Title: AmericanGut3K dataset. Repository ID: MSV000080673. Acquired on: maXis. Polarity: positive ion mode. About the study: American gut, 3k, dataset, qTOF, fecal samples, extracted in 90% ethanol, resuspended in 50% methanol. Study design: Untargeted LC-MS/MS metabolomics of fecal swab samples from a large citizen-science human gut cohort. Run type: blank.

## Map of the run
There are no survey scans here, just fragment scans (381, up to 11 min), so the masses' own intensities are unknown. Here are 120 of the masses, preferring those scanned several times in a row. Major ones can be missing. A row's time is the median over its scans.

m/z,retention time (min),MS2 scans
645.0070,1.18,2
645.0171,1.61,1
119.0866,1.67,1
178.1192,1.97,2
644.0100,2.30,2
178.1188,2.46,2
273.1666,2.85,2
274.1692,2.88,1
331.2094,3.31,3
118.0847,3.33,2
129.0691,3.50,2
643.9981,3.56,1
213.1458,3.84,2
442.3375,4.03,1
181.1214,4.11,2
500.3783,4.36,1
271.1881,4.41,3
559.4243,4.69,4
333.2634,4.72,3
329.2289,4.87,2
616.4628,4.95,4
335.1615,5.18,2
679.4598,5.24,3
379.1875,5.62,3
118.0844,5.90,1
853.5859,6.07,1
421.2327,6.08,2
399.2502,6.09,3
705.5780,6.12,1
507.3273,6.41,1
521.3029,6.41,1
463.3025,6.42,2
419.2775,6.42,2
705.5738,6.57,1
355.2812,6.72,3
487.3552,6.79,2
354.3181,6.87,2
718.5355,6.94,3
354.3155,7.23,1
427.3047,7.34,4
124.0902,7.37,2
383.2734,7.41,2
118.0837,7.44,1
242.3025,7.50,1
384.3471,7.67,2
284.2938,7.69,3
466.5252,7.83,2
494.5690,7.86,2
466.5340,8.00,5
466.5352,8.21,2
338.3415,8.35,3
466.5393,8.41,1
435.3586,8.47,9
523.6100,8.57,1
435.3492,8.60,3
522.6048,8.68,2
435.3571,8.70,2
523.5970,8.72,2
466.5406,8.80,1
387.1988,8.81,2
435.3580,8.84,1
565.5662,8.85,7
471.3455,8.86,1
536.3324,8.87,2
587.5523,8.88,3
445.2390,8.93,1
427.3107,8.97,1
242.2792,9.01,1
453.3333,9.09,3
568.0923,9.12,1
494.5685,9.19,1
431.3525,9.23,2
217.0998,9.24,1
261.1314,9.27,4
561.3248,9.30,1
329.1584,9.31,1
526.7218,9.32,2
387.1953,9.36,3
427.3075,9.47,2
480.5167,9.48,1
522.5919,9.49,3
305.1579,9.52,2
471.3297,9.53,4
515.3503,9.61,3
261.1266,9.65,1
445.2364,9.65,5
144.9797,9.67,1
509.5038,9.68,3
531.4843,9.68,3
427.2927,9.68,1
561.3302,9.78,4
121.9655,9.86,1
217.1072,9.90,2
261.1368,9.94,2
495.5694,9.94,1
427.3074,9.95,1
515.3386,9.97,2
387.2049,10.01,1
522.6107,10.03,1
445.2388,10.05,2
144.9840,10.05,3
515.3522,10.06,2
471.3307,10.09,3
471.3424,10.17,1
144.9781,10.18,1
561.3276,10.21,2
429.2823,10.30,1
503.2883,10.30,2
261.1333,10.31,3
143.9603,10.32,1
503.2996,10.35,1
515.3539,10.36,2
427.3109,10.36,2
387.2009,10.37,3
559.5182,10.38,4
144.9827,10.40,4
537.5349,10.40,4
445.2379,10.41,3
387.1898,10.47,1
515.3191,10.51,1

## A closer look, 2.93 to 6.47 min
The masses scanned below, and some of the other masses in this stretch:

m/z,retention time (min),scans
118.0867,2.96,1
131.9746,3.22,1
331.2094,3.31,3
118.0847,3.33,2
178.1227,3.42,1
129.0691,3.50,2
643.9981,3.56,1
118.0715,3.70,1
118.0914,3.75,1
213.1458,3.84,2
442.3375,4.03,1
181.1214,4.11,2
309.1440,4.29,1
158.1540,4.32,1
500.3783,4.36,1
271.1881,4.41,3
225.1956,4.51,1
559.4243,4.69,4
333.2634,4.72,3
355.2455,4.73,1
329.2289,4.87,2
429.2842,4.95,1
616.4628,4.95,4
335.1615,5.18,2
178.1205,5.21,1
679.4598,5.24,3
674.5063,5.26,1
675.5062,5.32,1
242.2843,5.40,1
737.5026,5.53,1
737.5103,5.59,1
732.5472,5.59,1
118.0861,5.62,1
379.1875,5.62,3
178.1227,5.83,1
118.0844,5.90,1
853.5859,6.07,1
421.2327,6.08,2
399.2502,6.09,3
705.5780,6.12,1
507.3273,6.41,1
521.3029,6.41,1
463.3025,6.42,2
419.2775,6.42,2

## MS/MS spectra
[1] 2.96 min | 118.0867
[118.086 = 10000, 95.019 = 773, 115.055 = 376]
Ion formula probably C5H12NO2+.

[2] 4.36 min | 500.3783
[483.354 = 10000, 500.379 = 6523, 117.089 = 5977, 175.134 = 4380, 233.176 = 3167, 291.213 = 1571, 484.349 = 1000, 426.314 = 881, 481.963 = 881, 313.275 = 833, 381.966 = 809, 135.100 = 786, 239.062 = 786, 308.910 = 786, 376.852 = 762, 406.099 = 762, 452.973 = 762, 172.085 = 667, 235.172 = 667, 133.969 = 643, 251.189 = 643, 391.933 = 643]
Ion formula probably C24H54NO9+. This scan alone may not settle the call.
Annotated peaks:
- 175.134 C12H17N+•
- 233.176 C12H25O4+
- 483.354 C24H51O9+ (NH3 lost)
- 484.349 C23H50NO9+ (CH4 lost)
- 500.379 precursor

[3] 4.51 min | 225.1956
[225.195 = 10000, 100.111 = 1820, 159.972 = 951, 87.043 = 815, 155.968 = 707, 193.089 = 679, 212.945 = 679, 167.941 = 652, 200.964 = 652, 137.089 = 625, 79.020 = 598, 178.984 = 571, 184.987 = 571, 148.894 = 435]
Ion formula probably C13H25N2O+.

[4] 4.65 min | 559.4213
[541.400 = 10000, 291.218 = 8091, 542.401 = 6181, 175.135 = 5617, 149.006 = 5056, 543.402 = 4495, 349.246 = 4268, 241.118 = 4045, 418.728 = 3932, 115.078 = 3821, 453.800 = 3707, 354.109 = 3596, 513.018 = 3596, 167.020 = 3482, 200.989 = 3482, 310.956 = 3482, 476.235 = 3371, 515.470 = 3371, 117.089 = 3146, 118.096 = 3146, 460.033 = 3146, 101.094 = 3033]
Small ions: 118.096 C4H12N3O+.

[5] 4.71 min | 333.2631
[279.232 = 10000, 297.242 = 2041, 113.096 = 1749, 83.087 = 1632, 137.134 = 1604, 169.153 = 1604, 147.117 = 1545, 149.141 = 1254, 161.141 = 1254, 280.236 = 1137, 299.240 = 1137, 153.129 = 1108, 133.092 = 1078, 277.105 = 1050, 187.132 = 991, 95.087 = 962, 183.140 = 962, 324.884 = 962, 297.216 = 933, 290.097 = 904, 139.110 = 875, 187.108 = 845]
Ion C18H37O5+, likely [M+H]+ of C18H36O5; structure open. Likely class: Fatty Acyls.
Chance of each structure for C18H36O5 [M+H]+:
- Isophloionolic acid, O=C(O)CCCCCCCC(O)C(O)CCCCCCCCO (0.10)
- 9,10,13-trihydroxystearic acid, CCCCCC(O)CCC(O)C(O)CCCCCCCC(=O)O (0.06)
- 9,10,12-trihydroxyoctadecanoic acid, CCCCCCC(O)CC(O)C(O)CCCCCCCC(=O)O (0.06)
- 10,13,16-trihydroxyoctadecanoic acid, CCC(O)CCC(O)CCC(O)CCCCCCCCC(=O)O (0.04)
- none of these (0.74)
Annotated peaks:
- 113.096 C7H13O+
- 147.117 C11H15+
- 187.132 C10H19O3+
- 279.232 C18H31O2+ (3 H2O lost)
- 297.242 C18H33O3+ (2 H2O lost)

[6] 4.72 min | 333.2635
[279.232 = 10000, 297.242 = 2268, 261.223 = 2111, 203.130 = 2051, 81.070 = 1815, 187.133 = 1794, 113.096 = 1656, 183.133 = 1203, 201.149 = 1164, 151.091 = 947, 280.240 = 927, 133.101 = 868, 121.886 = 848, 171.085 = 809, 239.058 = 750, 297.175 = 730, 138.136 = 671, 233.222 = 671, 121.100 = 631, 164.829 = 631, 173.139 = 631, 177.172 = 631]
Ion C18H37O5+, likely [M+H]+ of C18H36O5; structure open. Likely class: Fatty Acyls.
Chance of each structure for C18H36O5 [M+H]+:
- Isophloionolic acid, O=C(O)CCCCCCCC(O)C(O)CCCCCCCCO (0.14)
- 9,10,13-trihydroxystearic acid, CCCCCC(O)CCC(O)C(O)CCCCCCCC(=O)O (0.08)
- 9,10,12-trihydroxyoctadecanoic acid, CCCCCCC(O)CC(O)C(O)CCCCCCCC(=O)O (0.04)
- 9,10,14-trihydroxyoctadecanoic acid, CCCCC(O)CCCC(O)C(O)CCCCCCCC(=O)O (0.03)
- 10,13,16-trihydroxyoctadecanoic acid, CCC(O)CCC(O)CCC(O)CCCCCCCCC(=O)O (0.03)
- none of these (0.68)
Annotated peaks:
- 81.070 C6H9+
- 113.096 C7H13O+
- 121.100 C9H13+
- 133.101 C10H13+
- 187.133 C10H19O3+
- 201.149 C11H21O3+
- 279.232 C18H31O2+ (3 H2O lost)
- 297.242 C18H33O3+ (2 H2O lost)

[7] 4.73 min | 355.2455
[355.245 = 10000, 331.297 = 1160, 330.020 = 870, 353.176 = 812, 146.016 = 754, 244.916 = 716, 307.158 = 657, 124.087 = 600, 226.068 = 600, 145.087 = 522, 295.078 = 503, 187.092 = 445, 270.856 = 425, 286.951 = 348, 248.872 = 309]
Comes out with scan 5, and together they fit one molecule, C18H36O5, as [M+H]+ there and [M+Na]+ here. So this ion is probably C18H36NaO5+.

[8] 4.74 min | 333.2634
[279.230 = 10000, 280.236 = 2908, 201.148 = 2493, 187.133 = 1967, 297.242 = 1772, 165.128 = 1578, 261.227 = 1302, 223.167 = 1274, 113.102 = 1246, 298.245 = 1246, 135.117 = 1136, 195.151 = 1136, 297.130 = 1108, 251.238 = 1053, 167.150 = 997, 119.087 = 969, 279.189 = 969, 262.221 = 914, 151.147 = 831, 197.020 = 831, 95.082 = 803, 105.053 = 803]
Composition C18H37O5+; not identified further. Likely class: Fatty Acyls.
Annotated peaks:
- 135.117 C10H15+
- 151.147 C11H19+
- 165.128 C11H17O+
- 187.133 C10H19O3+
- 201.148 C11H21O3+
- 251.238 C17H31O+
- 279.230 C18H31O2+ (3 H2O lost)
- 297.242 C18H33O3+ (2 H2O lost)

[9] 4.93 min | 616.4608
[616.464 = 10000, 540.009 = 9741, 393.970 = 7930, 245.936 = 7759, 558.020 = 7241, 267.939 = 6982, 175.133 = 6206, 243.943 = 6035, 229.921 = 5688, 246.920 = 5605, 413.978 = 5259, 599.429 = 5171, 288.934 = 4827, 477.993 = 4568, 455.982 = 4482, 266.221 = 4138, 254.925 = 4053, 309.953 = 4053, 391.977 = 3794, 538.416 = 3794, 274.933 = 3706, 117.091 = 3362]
Ion formula probably C30H66NO11+. This scan alone may not settle the call. Some main peaks are unassigned, so the spectrum may be mixed.

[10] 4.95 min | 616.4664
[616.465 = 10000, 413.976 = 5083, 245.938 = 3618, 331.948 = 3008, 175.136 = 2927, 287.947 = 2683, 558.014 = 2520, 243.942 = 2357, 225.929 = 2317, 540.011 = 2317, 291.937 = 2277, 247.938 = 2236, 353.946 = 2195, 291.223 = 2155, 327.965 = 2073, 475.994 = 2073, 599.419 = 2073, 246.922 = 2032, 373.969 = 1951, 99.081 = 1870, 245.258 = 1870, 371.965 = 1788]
Ion formula probably C30H66NO11+. This scan alone may not settle the call. Some main peaks are unassigned, so the spectrum may be mixed.

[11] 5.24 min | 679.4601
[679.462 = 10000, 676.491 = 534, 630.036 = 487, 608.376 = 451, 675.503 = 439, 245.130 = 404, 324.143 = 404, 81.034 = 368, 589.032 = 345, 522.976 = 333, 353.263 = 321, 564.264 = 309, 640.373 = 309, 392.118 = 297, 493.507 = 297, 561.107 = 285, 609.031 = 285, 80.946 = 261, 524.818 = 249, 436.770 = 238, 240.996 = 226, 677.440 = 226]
Ion formula probably C33H68NaO12+. Another ion of the same compound would help confirm this.

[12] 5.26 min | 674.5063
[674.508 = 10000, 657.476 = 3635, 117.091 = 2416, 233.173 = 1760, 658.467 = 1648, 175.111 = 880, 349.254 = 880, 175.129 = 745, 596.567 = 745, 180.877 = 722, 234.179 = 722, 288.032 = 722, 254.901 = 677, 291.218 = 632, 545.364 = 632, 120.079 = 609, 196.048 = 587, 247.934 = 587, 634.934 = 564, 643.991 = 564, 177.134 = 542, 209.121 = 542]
Composition C33H72NO12+; not identified further. This scan alone may not settle the call.

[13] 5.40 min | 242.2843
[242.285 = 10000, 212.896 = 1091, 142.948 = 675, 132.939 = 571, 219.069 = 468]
Composition C16H36N+; not identified further.

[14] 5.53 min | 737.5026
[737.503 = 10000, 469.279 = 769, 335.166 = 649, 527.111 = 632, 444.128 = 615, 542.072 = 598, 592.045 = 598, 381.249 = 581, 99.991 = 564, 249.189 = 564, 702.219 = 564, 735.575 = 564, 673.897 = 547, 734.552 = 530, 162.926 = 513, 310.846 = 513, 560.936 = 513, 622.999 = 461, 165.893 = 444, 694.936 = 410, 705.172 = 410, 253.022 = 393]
Composition C36H74NaO13+; not identified further. Another ion of the same compound would help confirm this.

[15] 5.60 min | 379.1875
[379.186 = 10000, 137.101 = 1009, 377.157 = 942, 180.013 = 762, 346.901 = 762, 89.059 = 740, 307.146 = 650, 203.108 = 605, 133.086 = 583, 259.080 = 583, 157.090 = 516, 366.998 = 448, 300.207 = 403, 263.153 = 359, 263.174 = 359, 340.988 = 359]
Ion formula probably C22H28NaO4+. This scan alone may not settle the call.

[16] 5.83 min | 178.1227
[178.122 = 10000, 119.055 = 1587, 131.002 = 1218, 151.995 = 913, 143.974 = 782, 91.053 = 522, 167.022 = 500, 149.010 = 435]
Ion formula probably C11H16NO+.

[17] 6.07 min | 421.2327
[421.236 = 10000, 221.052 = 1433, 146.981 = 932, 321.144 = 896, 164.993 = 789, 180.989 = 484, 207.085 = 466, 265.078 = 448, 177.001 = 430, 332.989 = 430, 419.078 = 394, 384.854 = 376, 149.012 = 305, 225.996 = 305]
Candidate ion formulas, none certain: C18H39NaO7P+, score 0.52. If right, neutral C18H39O7P, [M+Na]+. Assuming C18H39NaO7P+: assigned ions: 321.144 C12H27NaO6P+, 146.981 C2H5NaO4P+.

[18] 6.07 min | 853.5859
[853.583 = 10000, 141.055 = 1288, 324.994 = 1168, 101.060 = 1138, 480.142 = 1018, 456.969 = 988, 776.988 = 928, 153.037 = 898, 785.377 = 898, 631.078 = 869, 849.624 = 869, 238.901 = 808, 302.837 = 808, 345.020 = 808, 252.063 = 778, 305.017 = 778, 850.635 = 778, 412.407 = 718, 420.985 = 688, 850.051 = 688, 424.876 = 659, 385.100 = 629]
Ion formula probably C42H86NaO15+. Another ion of the same compound would help confirm this.

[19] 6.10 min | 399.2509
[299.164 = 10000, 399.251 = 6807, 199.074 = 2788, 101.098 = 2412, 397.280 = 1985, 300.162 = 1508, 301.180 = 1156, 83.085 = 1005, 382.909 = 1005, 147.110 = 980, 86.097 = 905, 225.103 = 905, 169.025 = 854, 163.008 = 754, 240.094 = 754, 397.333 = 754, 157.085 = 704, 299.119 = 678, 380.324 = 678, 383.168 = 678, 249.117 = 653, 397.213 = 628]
Ion formula probably C18H40O7P+.

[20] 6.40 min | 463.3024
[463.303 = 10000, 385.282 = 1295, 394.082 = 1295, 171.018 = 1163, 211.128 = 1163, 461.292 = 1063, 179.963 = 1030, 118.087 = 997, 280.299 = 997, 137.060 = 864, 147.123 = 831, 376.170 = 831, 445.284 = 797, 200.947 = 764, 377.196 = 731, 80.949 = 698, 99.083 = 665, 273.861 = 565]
Ion formula probably C25H44NaO6+. Another ion of the same compound would help confirm this.

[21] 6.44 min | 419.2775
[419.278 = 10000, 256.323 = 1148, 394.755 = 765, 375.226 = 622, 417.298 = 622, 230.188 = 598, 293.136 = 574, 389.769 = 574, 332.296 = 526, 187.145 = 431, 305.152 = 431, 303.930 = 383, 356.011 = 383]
Ion formula probably C25H39O5+. This scan alone may not settle the call.

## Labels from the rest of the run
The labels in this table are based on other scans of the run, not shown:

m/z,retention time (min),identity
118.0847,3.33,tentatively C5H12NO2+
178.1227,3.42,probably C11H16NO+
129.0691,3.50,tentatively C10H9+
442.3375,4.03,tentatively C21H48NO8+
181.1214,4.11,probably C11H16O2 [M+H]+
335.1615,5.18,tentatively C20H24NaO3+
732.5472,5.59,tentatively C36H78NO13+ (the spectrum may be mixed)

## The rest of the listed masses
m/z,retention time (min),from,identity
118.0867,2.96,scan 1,tentatively C5H12NO2+
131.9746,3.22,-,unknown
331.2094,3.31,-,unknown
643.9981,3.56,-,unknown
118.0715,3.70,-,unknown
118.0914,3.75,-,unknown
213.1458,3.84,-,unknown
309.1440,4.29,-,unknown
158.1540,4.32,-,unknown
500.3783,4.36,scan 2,tentatively C24H54NO9+
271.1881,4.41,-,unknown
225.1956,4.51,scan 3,tentatively C13H25N2O+
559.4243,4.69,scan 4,unknown
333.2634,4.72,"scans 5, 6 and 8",probably C18H36O5 [M+H]+
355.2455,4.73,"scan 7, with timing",probably [M+Na]+ of the molecule that gives 333.2634 (C18H36O5)
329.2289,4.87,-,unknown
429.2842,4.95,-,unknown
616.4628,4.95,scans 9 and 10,tentatively C30H66NO11+ (the spectrum may be mixed)
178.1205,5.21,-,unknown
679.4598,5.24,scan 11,tentatively C33H68NaO12+
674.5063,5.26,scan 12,probably C33H72NO12+
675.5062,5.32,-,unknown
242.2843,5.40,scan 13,probably C16H36N+
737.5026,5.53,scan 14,probably C36H74NaO13+
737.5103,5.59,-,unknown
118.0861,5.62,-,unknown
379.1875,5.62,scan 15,tentatively C22H28NaO4+
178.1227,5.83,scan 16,tentatively C11H16NO+
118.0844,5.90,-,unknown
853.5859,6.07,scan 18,tentatively C42H86NaO15+
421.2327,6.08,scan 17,unknown
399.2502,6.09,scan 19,tentatively C18H40O7P+
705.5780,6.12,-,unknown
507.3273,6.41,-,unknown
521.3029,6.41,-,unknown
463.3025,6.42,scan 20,tentatively C25H44NaO6+
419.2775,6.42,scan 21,tentatively C25H39O5+

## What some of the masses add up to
- At 4.72 min, 2 masses probably come from one molecule, C18H36O5: 333.2634 [M+H]+ and 355.2455 [M+Na]+.